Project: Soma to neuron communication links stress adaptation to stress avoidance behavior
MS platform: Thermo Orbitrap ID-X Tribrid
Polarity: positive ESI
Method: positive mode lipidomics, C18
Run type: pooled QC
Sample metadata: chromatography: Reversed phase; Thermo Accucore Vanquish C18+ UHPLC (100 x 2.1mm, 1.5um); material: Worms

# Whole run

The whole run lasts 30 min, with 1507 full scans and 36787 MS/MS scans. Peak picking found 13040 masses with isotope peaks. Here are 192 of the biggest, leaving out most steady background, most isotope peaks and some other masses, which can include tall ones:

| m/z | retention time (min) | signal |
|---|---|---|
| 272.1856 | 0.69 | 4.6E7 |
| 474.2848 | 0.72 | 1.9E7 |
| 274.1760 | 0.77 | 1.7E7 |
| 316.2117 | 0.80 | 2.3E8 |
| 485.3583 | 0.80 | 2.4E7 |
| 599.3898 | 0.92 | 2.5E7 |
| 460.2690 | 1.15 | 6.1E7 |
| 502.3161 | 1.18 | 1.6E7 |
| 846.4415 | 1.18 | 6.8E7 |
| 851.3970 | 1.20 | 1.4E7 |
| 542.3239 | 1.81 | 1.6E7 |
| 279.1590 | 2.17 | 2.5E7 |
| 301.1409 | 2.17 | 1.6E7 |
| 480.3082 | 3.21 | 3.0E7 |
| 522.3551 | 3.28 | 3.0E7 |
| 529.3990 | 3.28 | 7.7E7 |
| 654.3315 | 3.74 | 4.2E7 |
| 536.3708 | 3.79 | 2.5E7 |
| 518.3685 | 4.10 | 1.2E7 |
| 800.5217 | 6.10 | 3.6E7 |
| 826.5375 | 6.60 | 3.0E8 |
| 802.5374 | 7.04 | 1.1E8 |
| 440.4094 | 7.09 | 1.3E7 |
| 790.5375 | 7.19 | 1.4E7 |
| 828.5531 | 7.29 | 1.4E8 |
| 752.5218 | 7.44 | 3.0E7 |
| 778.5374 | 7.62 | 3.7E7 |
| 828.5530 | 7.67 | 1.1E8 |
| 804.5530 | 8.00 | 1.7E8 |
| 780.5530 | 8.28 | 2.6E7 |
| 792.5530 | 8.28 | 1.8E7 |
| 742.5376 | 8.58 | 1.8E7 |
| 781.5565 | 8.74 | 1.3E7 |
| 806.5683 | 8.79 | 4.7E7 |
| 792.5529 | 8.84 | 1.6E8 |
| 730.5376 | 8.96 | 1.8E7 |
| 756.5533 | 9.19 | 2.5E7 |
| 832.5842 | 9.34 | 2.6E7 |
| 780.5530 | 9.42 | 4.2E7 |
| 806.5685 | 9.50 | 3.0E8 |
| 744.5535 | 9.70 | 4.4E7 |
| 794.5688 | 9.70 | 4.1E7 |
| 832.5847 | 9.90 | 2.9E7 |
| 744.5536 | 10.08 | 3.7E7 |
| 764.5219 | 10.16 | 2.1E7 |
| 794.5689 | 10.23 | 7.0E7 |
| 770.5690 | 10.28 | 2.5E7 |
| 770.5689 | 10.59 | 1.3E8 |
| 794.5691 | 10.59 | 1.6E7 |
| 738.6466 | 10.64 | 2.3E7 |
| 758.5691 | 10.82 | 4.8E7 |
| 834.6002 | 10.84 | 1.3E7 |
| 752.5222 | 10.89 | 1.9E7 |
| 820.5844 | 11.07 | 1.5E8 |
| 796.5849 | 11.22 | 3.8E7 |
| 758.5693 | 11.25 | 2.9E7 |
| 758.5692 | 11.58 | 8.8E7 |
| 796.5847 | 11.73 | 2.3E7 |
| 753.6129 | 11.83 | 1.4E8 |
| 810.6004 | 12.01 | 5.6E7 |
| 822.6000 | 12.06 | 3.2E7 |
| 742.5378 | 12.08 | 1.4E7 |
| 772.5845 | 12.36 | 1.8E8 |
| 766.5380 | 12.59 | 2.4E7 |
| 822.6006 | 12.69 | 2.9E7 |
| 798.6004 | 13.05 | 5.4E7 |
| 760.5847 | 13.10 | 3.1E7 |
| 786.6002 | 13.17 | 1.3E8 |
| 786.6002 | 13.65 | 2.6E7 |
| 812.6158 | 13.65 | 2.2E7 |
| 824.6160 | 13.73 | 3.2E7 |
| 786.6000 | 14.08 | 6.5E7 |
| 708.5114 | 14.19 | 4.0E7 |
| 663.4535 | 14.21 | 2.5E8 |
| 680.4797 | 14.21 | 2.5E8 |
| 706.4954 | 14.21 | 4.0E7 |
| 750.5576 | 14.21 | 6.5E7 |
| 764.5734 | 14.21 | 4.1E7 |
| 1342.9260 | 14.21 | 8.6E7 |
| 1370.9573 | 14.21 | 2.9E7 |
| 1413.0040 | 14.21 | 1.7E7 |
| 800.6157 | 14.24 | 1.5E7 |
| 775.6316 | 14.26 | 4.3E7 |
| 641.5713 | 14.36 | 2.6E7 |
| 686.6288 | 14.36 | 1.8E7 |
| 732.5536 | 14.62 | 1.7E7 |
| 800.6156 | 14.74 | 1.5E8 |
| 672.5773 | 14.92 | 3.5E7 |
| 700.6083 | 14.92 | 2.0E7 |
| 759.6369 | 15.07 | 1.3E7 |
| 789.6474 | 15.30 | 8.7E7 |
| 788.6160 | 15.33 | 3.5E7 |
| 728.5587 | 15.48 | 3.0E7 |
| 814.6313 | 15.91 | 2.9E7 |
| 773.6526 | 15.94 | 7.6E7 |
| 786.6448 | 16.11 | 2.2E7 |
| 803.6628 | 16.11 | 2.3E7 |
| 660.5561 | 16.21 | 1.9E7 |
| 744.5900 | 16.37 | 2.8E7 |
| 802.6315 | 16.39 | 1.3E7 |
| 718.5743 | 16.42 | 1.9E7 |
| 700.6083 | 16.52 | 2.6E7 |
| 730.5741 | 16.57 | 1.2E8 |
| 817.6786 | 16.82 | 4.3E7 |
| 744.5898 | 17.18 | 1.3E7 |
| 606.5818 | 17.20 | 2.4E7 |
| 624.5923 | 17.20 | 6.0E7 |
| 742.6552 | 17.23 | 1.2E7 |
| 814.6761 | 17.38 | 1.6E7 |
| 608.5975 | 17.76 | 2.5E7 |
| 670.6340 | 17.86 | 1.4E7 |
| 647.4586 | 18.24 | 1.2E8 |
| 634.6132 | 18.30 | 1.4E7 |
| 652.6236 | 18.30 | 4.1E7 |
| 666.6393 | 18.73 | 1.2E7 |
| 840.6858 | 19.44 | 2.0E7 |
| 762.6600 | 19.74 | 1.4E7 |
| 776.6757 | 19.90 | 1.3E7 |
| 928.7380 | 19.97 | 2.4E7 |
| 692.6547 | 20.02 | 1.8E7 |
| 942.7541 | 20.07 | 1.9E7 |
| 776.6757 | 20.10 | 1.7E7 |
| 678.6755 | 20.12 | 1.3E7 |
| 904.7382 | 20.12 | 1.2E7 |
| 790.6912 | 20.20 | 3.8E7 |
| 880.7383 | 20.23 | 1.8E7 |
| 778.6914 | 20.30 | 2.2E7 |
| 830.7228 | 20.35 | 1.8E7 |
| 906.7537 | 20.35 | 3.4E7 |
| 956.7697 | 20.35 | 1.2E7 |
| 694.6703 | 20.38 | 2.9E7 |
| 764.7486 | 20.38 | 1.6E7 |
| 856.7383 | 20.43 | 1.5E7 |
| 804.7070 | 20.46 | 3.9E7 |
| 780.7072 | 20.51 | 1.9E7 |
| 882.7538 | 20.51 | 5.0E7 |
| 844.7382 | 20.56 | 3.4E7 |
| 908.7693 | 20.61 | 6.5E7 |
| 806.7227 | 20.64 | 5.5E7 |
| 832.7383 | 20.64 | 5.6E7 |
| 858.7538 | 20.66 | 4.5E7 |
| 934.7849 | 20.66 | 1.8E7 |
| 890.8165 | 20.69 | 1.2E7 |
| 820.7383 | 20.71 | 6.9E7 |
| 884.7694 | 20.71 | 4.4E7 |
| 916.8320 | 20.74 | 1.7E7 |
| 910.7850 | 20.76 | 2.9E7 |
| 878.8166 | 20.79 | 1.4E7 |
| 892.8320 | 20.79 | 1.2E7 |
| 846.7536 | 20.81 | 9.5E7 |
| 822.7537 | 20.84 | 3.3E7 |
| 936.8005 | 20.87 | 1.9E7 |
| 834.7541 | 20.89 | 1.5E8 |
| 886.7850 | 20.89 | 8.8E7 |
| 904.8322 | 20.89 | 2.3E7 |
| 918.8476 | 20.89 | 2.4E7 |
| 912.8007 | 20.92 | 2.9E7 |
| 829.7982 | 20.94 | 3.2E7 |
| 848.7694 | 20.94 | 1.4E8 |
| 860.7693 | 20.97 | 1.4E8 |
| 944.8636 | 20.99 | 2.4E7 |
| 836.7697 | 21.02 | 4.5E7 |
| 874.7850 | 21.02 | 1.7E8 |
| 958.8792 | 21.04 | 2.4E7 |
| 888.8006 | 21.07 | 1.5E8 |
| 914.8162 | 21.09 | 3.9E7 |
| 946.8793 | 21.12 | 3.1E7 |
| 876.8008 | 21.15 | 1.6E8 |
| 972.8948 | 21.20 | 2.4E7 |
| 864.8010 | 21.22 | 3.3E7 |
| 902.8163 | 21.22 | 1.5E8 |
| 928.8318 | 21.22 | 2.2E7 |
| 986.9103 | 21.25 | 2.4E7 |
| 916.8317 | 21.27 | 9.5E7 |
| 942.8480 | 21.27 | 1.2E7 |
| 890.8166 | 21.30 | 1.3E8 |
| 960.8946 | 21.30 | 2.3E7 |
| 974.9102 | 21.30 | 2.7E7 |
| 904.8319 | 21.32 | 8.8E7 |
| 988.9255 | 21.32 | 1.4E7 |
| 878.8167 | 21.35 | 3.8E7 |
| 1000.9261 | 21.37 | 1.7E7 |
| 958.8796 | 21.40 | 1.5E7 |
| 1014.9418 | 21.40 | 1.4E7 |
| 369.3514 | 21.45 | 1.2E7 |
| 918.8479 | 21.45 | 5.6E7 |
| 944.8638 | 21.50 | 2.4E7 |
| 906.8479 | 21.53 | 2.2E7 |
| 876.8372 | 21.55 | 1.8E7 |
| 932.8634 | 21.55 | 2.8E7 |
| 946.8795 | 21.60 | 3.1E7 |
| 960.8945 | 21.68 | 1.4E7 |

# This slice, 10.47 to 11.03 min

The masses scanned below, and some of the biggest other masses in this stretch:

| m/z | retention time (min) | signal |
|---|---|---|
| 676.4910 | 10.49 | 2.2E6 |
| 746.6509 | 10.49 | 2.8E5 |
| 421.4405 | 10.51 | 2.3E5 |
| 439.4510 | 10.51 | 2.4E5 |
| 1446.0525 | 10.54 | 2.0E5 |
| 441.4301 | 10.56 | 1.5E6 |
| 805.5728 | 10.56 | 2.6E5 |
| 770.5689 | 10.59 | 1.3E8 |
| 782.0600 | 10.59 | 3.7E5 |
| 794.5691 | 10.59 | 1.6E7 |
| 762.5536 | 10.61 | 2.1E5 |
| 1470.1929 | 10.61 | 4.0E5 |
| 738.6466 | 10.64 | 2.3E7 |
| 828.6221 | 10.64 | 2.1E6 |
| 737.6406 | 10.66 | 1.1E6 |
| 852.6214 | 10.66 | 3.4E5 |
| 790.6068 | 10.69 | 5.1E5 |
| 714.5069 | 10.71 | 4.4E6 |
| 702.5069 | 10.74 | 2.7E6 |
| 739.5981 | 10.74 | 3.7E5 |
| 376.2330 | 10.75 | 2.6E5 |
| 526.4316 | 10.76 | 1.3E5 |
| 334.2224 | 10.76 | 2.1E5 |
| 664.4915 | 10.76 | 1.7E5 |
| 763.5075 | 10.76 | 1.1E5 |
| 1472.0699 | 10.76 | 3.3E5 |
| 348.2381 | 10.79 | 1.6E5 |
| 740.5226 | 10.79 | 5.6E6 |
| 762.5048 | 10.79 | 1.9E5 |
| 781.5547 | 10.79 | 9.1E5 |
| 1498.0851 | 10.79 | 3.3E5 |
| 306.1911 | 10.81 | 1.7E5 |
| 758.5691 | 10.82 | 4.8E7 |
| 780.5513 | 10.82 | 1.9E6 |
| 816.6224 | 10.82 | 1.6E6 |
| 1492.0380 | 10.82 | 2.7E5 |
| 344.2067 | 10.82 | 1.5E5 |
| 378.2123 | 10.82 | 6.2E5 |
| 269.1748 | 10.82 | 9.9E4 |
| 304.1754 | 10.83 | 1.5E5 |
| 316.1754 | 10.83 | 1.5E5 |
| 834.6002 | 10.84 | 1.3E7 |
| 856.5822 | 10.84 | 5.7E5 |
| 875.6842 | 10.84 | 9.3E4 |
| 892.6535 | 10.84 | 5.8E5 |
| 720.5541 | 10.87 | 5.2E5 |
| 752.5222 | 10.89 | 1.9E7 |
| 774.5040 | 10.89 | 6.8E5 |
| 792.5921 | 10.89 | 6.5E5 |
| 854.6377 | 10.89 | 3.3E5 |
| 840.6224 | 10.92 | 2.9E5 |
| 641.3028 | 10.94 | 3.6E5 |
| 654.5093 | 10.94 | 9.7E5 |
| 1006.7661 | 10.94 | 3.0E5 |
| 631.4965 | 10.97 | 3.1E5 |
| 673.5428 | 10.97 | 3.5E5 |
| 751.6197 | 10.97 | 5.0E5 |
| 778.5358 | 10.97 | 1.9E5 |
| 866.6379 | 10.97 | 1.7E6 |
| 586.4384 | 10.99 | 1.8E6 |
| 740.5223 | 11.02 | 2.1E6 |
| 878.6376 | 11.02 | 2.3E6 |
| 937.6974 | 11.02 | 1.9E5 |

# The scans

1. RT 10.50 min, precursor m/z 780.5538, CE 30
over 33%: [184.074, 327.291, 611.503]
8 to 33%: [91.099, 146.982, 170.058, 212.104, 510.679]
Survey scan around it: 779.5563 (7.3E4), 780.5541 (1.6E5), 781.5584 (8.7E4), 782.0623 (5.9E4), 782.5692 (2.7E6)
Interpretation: Fragment formulas: 611.503 C40H67O4+, 212.104 C7H19NO4P+, 184.074 C5H15NO4P+, 170.058 C4H13NO4P+. C44H79NO8P+; most likely C44H78NO8P as [M+H]+. No structure assigned. Likely class: Glycerophospholipids.
Structure candidates for C44H78NO8P [M+H]+, most likely first: CCC=CCC=CCC=CCC=CCC=CCCCC(=O)OC(COC(=O)CCCCCCCCCCCCCCCC)COP(=O)(O)OCCN(C)C (in silico) (0.11) | CCC=CCC=CCC=CCC=CCC=CCCCC(=O)OCC(COP(=O)(O)OCCN(C)C)OC(=O)CCCCCCCCCCCCCCCC (in silico) (0.06) | PE-NMe2(22:5(4Z,7Z,10Z,13Z,16Z)/15:0), CCCCCC=CCC=CCC=CCC=CCC=CCCC(=O)OCC(COP(=O)(O)OCCN(C)C)OC(=O)CCCCCCCCCCCCCC (0.06) | something else (0.77)

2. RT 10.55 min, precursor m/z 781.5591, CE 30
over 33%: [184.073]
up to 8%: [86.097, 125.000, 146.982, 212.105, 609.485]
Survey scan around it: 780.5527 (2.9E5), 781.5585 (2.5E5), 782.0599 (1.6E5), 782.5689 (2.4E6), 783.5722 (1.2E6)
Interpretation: A weak lead: PC 36:5, C44H78NO8P, [M+H]+. What was isolated is the M+1 isotope of that ion.

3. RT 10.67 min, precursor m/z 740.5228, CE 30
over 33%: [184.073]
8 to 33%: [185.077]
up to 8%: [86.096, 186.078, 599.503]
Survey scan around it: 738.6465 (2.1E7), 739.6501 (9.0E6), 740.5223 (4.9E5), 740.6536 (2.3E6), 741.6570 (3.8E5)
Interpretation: Fragment formulas: 599.503 C39H67O4+, 184.073 C5H15NO4P+. Composition C41H75NO8P+; not identified further. Likely class: Glycerophospholipids.

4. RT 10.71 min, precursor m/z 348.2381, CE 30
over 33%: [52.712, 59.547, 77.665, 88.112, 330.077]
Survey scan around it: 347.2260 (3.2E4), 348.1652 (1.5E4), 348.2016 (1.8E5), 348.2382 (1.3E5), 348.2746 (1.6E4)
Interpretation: Tentative composition C17H34NO6+. This ion alone may not settle the call. Some main peaks are unassigned, so the spectrum may be mixed. The spectrum may be mixed.

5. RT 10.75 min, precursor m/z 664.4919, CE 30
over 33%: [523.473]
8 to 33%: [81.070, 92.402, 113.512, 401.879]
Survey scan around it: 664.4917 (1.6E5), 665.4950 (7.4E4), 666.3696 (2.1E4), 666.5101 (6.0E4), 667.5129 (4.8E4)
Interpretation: Precursor loses C2H8NO4P to 523.473. Tentative composition C35H71NO8P+.

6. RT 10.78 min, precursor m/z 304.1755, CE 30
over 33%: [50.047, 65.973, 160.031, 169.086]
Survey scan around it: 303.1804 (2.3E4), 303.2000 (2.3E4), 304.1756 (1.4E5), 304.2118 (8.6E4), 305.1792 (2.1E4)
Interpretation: Tentative composition C14H26NO6+. This ion alone may not settle the call.

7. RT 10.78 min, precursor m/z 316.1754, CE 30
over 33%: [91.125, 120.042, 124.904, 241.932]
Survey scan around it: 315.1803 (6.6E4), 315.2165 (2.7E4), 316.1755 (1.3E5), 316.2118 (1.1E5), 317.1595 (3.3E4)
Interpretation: Tentative composition C15H26NO6+. This scan alone may not settle the call. Some main peaks are unassigned, so the spectrum may be mixed. The spectrum may be mixed.

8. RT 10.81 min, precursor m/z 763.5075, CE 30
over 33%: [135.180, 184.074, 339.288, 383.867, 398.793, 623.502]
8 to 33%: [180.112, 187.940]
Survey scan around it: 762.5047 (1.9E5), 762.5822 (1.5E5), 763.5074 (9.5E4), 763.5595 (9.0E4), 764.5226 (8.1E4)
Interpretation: Tentative composition C41H74NNaO8P+. The spectrum may be mixed.

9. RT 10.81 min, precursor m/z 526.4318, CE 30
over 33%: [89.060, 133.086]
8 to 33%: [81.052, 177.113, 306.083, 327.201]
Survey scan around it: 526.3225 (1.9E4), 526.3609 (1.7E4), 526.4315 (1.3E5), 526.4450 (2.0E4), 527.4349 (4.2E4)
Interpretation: C27H60NO8+; most likely C27H56O8 as [M+NH4]+. No structure assigned. Likely class: Organooxygen compounds.
Structure candidates for C27H56O8 [M+NH4]+, most likely first: CCCCCCCCCCCCCOCCOCCOCCOCCOCCOCCOCCO (0.19) | CCCCCCCCCCCC(C)OCCOCCOCCOCCOCCOCCOCCO (in silico) (0.10) | something else (0.71)

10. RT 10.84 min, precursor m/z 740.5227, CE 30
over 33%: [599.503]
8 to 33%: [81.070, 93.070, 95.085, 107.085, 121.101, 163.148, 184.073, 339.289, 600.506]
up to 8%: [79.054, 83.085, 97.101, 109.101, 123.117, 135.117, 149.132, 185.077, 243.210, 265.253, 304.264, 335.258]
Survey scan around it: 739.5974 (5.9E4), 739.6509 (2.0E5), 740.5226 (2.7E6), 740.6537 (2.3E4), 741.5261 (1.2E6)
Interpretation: Fragment formulas: 599.503 C39H67O4+, 339.289 C21H39O3+, 184.073 C5H15NO4P+. Composition C41H75NO8P+; not identified further. Likely class: Glycerophospholipids.

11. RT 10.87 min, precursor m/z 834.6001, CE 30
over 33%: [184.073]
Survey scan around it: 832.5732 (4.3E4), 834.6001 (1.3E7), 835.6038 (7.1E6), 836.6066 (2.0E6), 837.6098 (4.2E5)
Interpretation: Lipid PC 40:6 (C48H84NO8P, [M+H]+); chains and positions are not fixed.

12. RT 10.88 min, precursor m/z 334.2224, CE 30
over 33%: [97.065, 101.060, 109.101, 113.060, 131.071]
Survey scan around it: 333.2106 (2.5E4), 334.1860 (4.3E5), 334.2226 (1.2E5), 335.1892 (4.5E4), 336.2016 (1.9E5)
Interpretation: Assigned ions: 113.060 C6H9O2+, 101.060 C5H9O2+, 97.065 C6H9O+. Composition C16H32NO6+; not identified further.

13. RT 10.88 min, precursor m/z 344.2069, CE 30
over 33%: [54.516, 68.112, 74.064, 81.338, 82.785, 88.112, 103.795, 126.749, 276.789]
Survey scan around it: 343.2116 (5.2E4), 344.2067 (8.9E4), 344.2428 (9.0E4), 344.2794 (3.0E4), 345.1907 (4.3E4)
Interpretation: Tentative composition C17H30NO6+. This ion alone may not settle the call. Some main peaks are unassigned, so the spectrum may be mixed. The spectrum may be mixed.

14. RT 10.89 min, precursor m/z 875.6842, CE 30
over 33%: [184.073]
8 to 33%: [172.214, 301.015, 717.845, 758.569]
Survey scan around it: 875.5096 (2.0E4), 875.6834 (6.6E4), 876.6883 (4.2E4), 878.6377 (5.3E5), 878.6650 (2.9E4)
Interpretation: Probably PC 40:2;O, C48H92NO9P, as [M+NH4]+.

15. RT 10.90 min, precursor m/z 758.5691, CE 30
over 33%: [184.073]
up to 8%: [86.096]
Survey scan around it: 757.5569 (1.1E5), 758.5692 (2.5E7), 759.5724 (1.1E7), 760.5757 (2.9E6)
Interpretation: Lipid PC 34:2 (C42H80NO8P, [M+H]+); chains and positions are not fixed.

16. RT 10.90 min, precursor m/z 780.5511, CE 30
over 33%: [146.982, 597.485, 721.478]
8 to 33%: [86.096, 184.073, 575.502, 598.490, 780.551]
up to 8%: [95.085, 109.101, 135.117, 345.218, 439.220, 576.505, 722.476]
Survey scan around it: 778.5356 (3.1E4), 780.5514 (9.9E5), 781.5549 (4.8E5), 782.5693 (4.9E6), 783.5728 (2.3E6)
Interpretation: C42H80NNaO8P+; most likely C42H80NO8P as [M+Na]+. No structure assigned.

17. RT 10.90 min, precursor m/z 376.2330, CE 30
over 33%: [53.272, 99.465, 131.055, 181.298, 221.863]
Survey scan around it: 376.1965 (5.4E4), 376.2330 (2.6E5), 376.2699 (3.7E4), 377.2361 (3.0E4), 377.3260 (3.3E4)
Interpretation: Tentative composition C18H34NO7+. This scan alone may not settle the call. Some main peaks are unassigned, so the spectrum may be mixed.

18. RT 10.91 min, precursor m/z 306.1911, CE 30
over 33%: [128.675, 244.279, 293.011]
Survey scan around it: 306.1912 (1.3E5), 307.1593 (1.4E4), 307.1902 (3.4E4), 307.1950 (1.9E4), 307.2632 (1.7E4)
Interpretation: Tentative composition C14H28NO6+. This ion alone may not settle the call. Some main peaks are unassigned, so the spectrum may be mixed.

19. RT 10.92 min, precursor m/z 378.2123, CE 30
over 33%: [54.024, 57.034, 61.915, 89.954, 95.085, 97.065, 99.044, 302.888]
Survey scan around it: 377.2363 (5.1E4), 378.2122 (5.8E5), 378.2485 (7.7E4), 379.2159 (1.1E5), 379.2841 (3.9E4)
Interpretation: C17H32NO8+; most likely C17H28O8 as [M+NH4]+. No structure assigned. This scan alone may not settle the call.
Structure candidates for C17H28O8 [M+NH4]+, most likely first: C(OCC(COCC1CO1)(COCC1CO1)COCC1CO1)C1CO1 (0.34) | CCC(=O)OCC(COC(=O)CC)(COC(=O)CC)COC(=O)CC (0.05) | something else (0.61)

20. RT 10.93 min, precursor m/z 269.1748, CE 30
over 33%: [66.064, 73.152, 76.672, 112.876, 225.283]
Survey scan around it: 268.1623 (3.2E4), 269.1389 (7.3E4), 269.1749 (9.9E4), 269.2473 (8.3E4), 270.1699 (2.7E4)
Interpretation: Tentative composition C15H25O4+. This ion alone may not settle the call. Some main peaks are unassigned, so the spectrum may be mixed. The spectrum may be mixed.

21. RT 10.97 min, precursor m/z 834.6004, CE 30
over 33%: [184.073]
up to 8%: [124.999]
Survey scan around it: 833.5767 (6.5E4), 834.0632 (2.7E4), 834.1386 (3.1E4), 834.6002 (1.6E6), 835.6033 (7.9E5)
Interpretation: C48H85NO8P+; most likely C48H84NO8P as [M+H]+. No structure assigned. Likely class: Glycerophospholipids.

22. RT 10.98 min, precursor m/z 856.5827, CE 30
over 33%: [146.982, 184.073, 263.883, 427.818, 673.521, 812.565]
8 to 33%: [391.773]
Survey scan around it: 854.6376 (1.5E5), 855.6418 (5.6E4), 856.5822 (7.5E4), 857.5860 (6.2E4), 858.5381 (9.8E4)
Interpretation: Comes out with scan 11, and together they fit one molecule, C48H84NO8P, as [M+H]+ there and [M+Na]+ here. That would make the ion C48H84NNaO8P+.

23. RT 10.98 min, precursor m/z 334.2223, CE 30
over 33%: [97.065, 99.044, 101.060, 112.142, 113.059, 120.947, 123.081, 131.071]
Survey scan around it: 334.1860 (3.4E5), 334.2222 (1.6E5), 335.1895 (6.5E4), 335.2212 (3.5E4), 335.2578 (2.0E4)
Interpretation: Assigned ions: 123.081 C8H11O+, 113.059 C6H9O2+, 101.060 C5H9O2+, 99.044 C5H7O2+. Tentative composition C16H32NO6+. The spectrum may be mixed.
Structure candidates for C16H28O6 [M+NH4]+, most likely first: CCCCOC1C(C2COC(C)(C)O2)OC2OC(C)(C)OC21 (0.07) | ascr#15, CC(CCCCCC=CC(=O)O)OC1OC(C)C(O)CC1O (0.04) | CCOC(=O)C1CC1CCC(C)OC1OC(C)C(O)CC1O (0.04) | something else (0.85)

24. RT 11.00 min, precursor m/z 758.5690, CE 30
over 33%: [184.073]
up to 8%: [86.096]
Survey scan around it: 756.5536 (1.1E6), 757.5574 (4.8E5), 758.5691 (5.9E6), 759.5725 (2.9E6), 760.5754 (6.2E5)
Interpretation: Lipid PC 34:2 (C42H80NO8P, [M+H]+); chains and positions are not fixed.

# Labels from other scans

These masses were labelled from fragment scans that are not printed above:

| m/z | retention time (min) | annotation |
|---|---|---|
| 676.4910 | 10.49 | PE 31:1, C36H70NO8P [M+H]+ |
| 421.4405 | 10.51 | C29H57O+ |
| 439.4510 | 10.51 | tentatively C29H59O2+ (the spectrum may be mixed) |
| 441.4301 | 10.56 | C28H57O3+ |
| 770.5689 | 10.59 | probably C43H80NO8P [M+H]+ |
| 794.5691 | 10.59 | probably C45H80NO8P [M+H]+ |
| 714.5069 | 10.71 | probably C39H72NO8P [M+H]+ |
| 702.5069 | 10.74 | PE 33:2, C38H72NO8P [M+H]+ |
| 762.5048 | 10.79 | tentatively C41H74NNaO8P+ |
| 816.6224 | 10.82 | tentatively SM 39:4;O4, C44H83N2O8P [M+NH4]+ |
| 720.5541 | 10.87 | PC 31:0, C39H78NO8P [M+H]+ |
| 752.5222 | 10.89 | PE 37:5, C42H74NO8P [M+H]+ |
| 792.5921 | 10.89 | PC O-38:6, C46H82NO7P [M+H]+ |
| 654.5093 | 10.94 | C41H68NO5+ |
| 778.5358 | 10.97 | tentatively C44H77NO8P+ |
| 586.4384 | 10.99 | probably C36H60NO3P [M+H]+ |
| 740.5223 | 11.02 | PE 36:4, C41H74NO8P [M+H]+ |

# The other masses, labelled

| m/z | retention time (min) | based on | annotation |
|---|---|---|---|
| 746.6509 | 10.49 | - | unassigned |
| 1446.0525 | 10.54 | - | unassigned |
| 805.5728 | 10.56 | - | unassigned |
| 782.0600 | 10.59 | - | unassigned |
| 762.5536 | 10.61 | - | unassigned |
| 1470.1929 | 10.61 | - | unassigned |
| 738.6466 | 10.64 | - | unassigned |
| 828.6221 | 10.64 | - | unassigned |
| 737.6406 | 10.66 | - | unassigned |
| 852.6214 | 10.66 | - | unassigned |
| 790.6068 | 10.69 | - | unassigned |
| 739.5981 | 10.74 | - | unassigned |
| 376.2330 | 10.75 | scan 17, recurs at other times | tentatively C18H34NO7+ (the spectrum may be mixed) (perhaps background, or a peak's tail) |
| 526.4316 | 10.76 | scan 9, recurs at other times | probably C27H56O8 [M+NH4]+ (perhaps background, or a peak's tail) |
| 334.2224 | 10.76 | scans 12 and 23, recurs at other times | C16H32NO6+ (perhaps background, or a peak's tail) |
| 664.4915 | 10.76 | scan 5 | tentatively C35H71NO8P+ |
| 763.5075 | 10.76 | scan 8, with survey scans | probably an isotope peak of 762.5048 |
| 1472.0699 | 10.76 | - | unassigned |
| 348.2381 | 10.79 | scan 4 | tentatively C17H34NO6+ (the spectrum may be mixed) |
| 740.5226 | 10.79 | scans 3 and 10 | C41H75NO8P+ |
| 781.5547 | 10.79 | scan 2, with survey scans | probably an isotope peak of 780.5513 |
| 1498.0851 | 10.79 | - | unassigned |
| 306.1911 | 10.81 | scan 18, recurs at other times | tentatively C14H28NO6+ (the spectrum may be mixed) (perhaps background, or a peak's tail) |
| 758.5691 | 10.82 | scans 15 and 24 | PC 34:2, C42H80NO8P [M+H]+ |
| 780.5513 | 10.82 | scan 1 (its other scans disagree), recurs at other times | probably C44H78NO8P [M+H]+ (perhaps background, or a peak's tail) |
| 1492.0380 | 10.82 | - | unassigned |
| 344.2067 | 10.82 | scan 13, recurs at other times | tentatively C17H30NO6+ (the spectrum may be mixed) (perhaps background, or a peak's tail) |
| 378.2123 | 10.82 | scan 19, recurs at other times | probably C17H28O8 [M+NH4]+ (perhaps background, or a peak's tail) |
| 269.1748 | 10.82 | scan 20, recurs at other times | tentatively C15H25O4+ (the spectrum may be mixed) (perhaps background, or a peak's tail) |
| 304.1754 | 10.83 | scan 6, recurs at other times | tentatively C14H26NO6+ (perhaps background, or a peak's tail) |
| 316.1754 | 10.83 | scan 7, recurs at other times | tentatively C15H26NO6+ (the spectrum may be mixed) (perhaps background, or a peak's tail) |
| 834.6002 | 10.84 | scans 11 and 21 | PC 40:6, C48H84NO8P [M+H]+ |
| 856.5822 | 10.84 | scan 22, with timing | probably [M+Na]+ of the molecule that gives 834.6002 (PC 40:6) |
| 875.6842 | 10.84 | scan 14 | likely PC 40:2;O, C48H92NO9P [M+NH4]+ |
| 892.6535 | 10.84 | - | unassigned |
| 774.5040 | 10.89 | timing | probably [M+Na]+ of the molecule that gives 752.5222 (PE 37:5) |
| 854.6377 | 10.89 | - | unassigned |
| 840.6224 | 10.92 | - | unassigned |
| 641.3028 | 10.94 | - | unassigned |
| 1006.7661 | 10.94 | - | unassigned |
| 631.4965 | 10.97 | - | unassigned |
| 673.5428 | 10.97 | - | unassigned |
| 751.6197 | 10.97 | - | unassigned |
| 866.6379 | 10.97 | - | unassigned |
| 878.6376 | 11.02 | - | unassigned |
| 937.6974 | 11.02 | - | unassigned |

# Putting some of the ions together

- At 10.84 min, 2 masses probably come from one molecule, PC 40:6 (C48H84NO8P): 834.6002 [M+H]+ and 856.5822 [M+Na]+.
- At 10.89 min, 2 masses probably come from one molecule, PE 37:5 (C42H74NO8P): 752.5222 [M+H]+ and 774.5040 [M+Na]+.